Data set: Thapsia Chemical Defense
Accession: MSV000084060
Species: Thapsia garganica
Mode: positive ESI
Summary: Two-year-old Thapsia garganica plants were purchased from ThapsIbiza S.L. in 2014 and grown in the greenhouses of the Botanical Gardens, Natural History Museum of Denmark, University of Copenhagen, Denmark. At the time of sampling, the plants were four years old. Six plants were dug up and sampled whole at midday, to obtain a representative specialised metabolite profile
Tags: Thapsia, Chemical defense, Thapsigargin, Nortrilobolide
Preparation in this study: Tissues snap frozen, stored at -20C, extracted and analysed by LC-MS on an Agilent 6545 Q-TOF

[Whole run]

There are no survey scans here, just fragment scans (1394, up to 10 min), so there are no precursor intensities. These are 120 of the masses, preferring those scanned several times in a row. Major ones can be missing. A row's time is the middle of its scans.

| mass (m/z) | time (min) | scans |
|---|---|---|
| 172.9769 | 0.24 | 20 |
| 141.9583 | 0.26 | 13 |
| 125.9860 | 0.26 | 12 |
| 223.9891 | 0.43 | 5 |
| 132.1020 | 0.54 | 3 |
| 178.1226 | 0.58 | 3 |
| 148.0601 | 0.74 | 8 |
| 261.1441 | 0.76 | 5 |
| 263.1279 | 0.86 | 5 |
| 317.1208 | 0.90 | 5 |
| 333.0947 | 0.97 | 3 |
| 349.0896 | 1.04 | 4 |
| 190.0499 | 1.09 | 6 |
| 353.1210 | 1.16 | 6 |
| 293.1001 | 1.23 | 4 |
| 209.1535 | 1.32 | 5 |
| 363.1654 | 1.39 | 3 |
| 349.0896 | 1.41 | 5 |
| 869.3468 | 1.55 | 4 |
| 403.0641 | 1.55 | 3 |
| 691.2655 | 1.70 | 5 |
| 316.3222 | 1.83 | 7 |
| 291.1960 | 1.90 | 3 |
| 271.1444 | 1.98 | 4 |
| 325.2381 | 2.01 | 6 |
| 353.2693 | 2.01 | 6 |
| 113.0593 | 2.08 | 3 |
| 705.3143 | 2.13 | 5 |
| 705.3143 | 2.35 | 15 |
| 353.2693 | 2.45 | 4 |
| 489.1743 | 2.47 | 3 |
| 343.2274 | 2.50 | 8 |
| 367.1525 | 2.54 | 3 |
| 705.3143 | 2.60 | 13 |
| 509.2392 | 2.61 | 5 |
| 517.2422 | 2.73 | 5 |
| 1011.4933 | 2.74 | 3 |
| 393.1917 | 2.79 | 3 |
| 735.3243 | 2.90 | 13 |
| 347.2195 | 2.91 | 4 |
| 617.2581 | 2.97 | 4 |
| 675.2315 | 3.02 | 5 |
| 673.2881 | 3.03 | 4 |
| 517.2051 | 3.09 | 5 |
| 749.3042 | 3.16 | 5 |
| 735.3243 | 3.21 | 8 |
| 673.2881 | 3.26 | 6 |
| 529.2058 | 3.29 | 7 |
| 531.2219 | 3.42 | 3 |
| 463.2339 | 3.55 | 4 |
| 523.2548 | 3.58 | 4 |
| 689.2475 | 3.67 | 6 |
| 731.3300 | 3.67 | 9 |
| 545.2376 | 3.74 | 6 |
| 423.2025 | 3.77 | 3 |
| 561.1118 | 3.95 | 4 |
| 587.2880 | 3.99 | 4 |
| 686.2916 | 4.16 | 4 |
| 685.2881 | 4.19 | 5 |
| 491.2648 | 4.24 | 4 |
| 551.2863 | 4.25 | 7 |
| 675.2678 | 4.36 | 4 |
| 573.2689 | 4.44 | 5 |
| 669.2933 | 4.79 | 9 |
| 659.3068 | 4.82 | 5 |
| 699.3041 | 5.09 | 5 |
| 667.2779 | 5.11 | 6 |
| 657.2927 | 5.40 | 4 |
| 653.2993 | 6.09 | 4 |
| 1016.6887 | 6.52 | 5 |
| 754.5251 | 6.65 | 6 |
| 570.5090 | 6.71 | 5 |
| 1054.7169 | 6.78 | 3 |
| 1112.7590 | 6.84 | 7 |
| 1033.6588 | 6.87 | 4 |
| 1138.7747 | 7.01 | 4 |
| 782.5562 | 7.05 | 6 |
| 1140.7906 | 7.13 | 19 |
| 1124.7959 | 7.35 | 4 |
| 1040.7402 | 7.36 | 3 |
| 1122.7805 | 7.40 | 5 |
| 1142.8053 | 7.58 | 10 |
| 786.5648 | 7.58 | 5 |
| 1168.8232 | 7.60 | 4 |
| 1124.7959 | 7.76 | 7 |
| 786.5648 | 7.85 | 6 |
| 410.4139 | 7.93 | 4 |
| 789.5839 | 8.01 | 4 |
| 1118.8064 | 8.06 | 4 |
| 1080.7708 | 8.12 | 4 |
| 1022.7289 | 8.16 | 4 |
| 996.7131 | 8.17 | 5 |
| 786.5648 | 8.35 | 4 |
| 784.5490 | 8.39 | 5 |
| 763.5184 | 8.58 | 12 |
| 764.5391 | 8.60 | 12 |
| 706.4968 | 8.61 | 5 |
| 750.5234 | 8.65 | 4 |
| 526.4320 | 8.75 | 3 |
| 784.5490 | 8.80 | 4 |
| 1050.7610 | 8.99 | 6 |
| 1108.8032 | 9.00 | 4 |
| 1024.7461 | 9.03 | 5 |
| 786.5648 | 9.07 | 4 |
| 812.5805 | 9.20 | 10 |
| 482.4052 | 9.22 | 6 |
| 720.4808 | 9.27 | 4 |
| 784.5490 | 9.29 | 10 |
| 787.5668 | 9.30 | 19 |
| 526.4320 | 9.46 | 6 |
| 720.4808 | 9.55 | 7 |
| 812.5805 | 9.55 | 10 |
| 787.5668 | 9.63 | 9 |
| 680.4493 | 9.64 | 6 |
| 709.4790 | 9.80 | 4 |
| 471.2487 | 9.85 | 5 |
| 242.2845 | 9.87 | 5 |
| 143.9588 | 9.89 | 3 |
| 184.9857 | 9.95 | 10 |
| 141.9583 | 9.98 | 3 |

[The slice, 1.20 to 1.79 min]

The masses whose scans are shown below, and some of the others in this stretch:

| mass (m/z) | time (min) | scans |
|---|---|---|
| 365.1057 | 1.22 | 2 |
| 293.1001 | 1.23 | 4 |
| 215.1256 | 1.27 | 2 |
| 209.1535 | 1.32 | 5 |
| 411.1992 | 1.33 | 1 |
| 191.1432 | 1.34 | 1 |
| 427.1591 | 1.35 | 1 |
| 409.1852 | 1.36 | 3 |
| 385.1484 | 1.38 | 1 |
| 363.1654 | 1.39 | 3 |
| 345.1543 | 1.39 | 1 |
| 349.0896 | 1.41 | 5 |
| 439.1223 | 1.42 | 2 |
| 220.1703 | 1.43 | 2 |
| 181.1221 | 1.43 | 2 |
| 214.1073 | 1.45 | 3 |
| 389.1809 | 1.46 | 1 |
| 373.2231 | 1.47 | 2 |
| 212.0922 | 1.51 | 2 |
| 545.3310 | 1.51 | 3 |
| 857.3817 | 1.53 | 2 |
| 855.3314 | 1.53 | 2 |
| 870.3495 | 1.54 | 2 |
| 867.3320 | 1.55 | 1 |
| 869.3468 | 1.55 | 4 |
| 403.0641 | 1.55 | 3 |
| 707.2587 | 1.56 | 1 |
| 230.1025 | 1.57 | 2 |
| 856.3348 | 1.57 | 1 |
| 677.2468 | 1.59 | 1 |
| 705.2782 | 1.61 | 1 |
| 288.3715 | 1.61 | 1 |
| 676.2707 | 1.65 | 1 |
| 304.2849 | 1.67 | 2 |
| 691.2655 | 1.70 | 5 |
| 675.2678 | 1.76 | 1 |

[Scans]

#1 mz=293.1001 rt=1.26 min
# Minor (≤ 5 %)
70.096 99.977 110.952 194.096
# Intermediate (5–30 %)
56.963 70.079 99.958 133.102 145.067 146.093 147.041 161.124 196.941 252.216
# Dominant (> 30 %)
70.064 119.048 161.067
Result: Mass differences fit C6H10O4 to 147.041. By mass alone: 133.102 C10H13+, 70.064 C4H8N+. Possible markers: 70.064 (proline immonium).

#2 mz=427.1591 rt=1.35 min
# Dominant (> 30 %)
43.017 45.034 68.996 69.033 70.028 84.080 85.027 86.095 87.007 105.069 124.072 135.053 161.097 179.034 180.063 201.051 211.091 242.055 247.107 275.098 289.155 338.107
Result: By mass alone: 105.069 C8H9+, 87.007 C3H3O3+, 86.095 C5H12N+, 84.080 C5H10N+, 70.028 C3H4NO+, 45.034 C2H5O+, 43.017 C2H3O+. Possible markers: 86.095 (leucine or isoleucine immonium), 84.080 (lysine or pipecolate immonium).

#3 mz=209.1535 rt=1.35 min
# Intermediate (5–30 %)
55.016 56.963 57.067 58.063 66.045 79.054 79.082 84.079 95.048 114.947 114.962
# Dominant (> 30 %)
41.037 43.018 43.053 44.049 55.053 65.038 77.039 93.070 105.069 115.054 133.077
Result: Likely formula C13H20O2 ([M+H]+, ion C13H21O2+).
Peaks: 43.018 C2H3O+; 43.053 C3H7+; 55.053 C4H7+; 65.038 C5H5+; 77.039 C6H5+; 79.054 C6H7+; 93.070 C7H9+; 105.069 C8H9+

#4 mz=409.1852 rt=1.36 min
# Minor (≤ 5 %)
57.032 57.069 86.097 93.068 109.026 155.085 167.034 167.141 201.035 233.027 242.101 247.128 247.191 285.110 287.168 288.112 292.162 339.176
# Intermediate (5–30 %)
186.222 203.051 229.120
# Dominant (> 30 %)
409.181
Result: Mass differences fit C6H12O6 to 229.120. By mass alone: 155.085 C12H11+, 86.097 C5H12N+, 57.069 C4H9+. Possible markers: 86.097 (leucine or isoleucine immonium).

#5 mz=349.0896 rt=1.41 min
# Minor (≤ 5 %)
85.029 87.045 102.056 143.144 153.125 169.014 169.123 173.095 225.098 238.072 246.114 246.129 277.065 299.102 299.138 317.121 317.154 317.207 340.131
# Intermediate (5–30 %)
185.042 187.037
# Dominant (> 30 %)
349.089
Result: Likely formula C15H18O8 ([M+Na]+, ion C15H18NaO8+).
Peaks: 85.029 C4H5O2+; 87.045 C4H7O2+; 169.014 C7H5O5+; 173.095 C12H13O+; 185.042 C6H10NaO5+; 187.037 C9H8NaO3+; 349.089 C15H18NaO8+ (precursor)

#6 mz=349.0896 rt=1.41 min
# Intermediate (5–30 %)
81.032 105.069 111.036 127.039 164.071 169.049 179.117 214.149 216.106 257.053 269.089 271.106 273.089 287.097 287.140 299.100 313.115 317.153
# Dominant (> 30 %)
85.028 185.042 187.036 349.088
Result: Likely formula C15H18O8 ([M+Na]+, ion C15H18NaO8+).
Ranked candidates for C15H18O8 [M+Na]+: O=C(O)C=Cc1ccccc1OC1OC(CO)C(O)C(O)C1O 0.07; O=C(C=C(O)c1ccccc1)OC1OC(CO)C(O)C(O)C1O 0.06; O=C(O)C=Cc1ccc(OC2OC(CO)C(O)C(O)C2O)cc1 0.04; something else 0.83
Peaks: 81.032 C3H6NaO+; 85.028 C4H5O2+; 105.069 C8H9+; 127.039 C6H7O3+; 169.049 C8H9O4+; 185.042 C6H10NaO5+; 187.036 C9H8NaO3+; 349.088 C15H18NaO8+ (precursor)

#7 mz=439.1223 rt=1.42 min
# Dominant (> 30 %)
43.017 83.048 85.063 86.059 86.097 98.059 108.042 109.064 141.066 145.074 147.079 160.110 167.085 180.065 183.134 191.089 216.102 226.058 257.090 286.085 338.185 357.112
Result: By mass alone: 86.097 C5H12N+, 86.059 C4H8NO+, 43.017 C2H3O+. Possible markers: 86.097 (leucine or isoleucine immonium).

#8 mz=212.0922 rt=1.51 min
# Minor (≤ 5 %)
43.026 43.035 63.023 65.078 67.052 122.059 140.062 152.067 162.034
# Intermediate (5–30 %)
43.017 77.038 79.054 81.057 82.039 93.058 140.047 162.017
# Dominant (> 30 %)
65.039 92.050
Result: Tentative composition C10H14NO4+.
Peaks: 43.017 C2H3O+; 63.023 C5H3+; 65.039 C5H5+; 77.038 C6H5+; 79.054 C6H7+; 92.050 C6H6N+

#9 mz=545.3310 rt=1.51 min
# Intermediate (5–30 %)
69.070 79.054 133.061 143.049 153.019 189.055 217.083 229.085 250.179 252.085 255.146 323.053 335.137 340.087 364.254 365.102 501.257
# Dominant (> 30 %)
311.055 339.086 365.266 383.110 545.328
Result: Mass differences fit C6H12O6 to 365.266. By mass alone: 79.054 C6H7+, 69.070 C5H9+.

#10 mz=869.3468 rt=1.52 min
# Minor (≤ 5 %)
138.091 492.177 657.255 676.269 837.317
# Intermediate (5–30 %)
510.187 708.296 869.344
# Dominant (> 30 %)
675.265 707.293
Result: Likely formula C42H52N4O16 ([M+H]+, ion C42H53N4O16+).
Peaks: 138.091 C8H12NO+; 707.293 C36H43N4O11+; 869.344 C42H53N4O16+ (precursor)

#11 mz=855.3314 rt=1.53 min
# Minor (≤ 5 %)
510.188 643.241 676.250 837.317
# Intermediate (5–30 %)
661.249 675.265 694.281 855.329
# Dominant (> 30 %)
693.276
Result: Likely formula C41H50N4O16 ([M+H]+, ion C41H51N4O16+). A better scan would help confirm this.
Peaks: 675.265 C35H39N4O10+; 693.276 C35H41N4O11+; 855.329 C41H51N4O16+ (precursor)

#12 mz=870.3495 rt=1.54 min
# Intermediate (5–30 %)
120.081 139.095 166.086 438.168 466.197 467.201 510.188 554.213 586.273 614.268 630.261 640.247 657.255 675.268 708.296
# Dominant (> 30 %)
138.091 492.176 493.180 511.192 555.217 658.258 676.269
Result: Likely formula C42H52N4O16 ([M+H]+, ion C42H53N4O16+). The selected precursor is its M+1 isotope peak.

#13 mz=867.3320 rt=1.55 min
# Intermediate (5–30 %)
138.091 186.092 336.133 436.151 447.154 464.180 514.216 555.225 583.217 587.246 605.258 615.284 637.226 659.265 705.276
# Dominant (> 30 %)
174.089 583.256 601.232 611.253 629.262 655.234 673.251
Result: Mass differences fit C6H10O5 to 705.276.

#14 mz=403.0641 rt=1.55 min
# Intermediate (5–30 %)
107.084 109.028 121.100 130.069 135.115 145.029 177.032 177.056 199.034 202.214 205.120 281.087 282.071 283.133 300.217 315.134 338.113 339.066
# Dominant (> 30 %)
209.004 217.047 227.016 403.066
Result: Ion formula C17H16NaO10+; adduct and structure open. A better scan would help confirm this.

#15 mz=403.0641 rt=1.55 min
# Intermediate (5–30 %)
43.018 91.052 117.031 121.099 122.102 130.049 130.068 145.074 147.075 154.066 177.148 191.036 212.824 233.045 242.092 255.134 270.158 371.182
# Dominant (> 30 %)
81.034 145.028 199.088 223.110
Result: Likely formula C17H16O10 ([M+Na]+, ion C17H16NaO10+). A better scan would help confirm this.
Peaks: 43.018 C2H3O+; 81.034 C5H5O+; 117.031 C6H6NaO+; 145.028 C9H5O2+; 233.045 C12H9O5+

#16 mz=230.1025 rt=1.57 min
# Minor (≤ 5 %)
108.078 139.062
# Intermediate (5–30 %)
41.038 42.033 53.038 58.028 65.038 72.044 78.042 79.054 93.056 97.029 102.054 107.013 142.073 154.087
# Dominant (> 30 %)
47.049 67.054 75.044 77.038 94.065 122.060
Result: Likely formula C10H15NO5 ([M+H]+, ion C10H16NO5+).
Peaks: 41.038 C3H5+; 42.033 C2H4N+; 47.049 C2H7O+; 53.038 C4H5+; 58.028 C2H4NO+; 65.038 C5H5+; 67.054 C5H7+; 72.044 C3H6NO+; 75.044 C3H7O2+; 77.038 C6H5+; 79.054 C6H7+; 94.065 C6H8N+; 97.029 C5H5O2+; 102.054 C4H8NO2+; 122.060 C7H8NO+; 154.087 C8H12NO2+

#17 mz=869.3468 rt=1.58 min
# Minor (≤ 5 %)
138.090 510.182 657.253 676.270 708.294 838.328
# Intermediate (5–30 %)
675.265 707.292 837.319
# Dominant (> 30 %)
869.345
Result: Likely formula C42H52N4O16 ([M+H]+, ion C42H53N4O16+).
Peaks: 707.292 C36H43N4O11+; 837.319 C41H49N4O15+; 869.345 C42H53N4O16+ (precursor)

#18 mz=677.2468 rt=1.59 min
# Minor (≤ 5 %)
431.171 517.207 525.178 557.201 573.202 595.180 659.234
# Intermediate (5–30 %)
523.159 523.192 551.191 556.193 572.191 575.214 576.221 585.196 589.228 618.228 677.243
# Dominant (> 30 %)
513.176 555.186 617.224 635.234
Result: Mass differences fit C2H2O to 635.234, C2H4O2 to 617.224.

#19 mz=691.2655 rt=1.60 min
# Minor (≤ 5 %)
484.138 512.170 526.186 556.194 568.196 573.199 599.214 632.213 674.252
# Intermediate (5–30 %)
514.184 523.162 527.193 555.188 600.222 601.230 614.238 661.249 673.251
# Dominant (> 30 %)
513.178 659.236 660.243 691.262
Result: Mass differences fit H2O to 673.251, CH4O to 659.236. Ranked ion formulas (unconfirmed): C38H40N2NaO9+, score 0.09.

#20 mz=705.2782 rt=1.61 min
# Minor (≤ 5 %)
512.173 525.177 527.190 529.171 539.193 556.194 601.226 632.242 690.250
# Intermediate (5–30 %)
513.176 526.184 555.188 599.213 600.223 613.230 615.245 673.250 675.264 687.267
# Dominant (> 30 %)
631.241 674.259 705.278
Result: Mass differences fit H2O to 687.267, CH4O to 673.250. Ranked ion formulas (unconfirmed): C35H45O15+, score 0.55. Top candidate: [M+H]+ of C35H44O15. Under C35H45O15+: fragments: 687.267 C35H43O14+, 673.250 C34H41O14+, 631.241 C32H39O13+, 615.245 C32H39O12+, 613.230 C32H37O12+, 599.213 C31H35O12+, 555.188 C29H31O11+, 529.171 C27H29O11+, 513.176 C27H29O10+.

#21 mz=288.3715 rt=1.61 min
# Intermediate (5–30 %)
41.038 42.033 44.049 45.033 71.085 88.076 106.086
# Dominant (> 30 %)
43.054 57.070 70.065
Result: By mass alone: 88.076 C4H10NO+, 71.085 C5H11+, 70.065 C4H8N+, 57.070 C4H9+, 45.033 C2H5O+, 44.049 C2H6N+, 43.054 C3H7+, 42.033 C2H4N+, 41.038 C3H5+. Possible markers: 70.065 (proline immonium).

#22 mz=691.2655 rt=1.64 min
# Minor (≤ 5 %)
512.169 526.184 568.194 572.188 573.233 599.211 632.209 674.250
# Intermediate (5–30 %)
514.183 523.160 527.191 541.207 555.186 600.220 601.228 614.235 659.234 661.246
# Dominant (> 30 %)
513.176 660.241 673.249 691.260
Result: Ranked ion formulas (unconfirmed): C38H40N2NaO9+, score 0.08.

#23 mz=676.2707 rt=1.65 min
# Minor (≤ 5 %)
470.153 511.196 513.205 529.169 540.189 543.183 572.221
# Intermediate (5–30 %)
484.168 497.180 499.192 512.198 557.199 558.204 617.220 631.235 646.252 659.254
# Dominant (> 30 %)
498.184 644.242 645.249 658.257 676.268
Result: Mass differences fit H2O to 658.257, CH4O to 644.242. Ranked ion formulas (unconfirmed): C32H42N3O13+, score 0.24.

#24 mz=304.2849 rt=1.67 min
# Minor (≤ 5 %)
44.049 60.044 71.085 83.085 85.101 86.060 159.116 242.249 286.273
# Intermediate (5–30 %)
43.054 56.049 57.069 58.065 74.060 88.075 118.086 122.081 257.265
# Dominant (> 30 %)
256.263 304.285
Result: [M+H]+ of C17H37NO3; a weak lead is N,N-bis(2-hydroxyethyl)tridecan-1-amine oxide, CCCCCCCCCCCCC[N+]([O-])(CCO)CCO or something close to it. Class: Organonitrogen compounds.
Peaks: 43.054 C3H7+; 56.049 C3H6N+; 57.069 C4H9+; 58.065 C3H8N+; 60.044 C2H6NO+; 71.085 C5H11+; 74.060 C3H8NO+; 85.101 C6H13+; 86.060 C4H8NO+; 88.075 C4H10NO+; 118.086 C5H12NO2+; 122.081 C4H12NO3+; 256.263 C16H34NO+; 286.273 C17H36NO2+; 304.285 C17H38NO3+ (precursor)

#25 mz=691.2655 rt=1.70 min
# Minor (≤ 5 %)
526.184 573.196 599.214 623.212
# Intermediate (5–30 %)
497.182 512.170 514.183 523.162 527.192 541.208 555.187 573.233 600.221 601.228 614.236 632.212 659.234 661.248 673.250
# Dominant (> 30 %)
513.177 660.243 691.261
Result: Ranked ion formulas (unconfirmed): C38H40N2NaO9+, score 0.09.

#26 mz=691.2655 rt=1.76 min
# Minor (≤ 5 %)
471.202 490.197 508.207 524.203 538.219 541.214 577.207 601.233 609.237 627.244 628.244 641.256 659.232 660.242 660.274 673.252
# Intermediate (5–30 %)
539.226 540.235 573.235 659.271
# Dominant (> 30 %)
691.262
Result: Ranked ion formulas (unconfirmed): C40H39N2O9+, score 0.11; C38H40N2NaO9+, score 0.10.

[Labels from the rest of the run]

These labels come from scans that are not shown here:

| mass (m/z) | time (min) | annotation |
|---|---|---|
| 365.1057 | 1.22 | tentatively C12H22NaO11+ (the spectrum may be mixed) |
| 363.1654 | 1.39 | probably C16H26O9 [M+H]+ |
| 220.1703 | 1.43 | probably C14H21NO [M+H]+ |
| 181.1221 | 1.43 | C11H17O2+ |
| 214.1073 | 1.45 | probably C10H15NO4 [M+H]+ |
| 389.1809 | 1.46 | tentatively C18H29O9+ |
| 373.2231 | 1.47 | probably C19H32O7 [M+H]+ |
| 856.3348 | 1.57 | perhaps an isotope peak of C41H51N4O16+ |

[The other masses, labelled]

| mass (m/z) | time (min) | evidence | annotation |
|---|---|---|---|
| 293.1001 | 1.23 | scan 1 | unknown |
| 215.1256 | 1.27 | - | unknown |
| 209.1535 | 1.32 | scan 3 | probably C13H20O2 [M+H]+ |
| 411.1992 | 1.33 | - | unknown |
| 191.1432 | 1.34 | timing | probably [M+H-H2O]+ of the molecule that gives 209.1535 (C13H20O2) |
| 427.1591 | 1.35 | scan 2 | unknown |
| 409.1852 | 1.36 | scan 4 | unknown |
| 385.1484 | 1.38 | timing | probably [M+Na]+ of the molecule that gives 363.1654 (C16H26O9) |
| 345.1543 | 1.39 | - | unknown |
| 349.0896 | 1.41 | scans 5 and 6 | probably C15H18O8 [M+Na]+ |
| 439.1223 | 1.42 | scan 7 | unknown |
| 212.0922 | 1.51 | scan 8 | tentatively C10H14NO4+ |
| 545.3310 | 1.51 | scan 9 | unknown |
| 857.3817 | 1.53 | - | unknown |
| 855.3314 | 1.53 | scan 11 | probably C41H50N4O16 [M+H]+ |
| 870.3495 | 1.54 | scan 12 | perhaps an isotope peak of C42H53N4O16+ |
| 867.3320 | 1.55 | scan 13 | unknown |
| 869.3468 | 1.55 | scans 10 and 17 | probably C42H52N4O16 [M+H]+ |
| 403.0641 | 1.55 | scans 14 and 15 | probably C17H16O10 [M+Na]+ |
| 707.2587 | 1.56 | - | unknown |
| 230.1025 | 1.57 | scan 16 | probably C10H15NO5 [M+H]+ |
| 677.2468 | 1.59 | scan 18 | unknown |
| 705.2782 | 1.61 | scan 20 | unknown |
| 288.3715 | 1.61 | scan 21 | unknown |
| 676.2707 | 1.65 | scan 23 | unknown |
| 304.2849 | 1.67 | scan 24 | tentatively N,N-bis(2-hydroxyethyl)tridecan-1-amine oxide or an isomer, C17H37NO3 [M+H]+, usually a lab contaminant |
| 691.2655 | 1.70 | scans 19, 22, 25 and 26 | unknown |
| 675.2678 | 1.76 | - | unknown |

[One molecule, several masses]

- At 1.32 min, 2 masses probably come from one molecule, C13H20O2: 209.1535 [M+H]+ and 191.1432 [M+H-H2O]+.
- At 1.39 min, 2 masses probably come from one molecule, C16H26O9: 363.1654 [M+H]+ and 385.1484 [M+Na]+.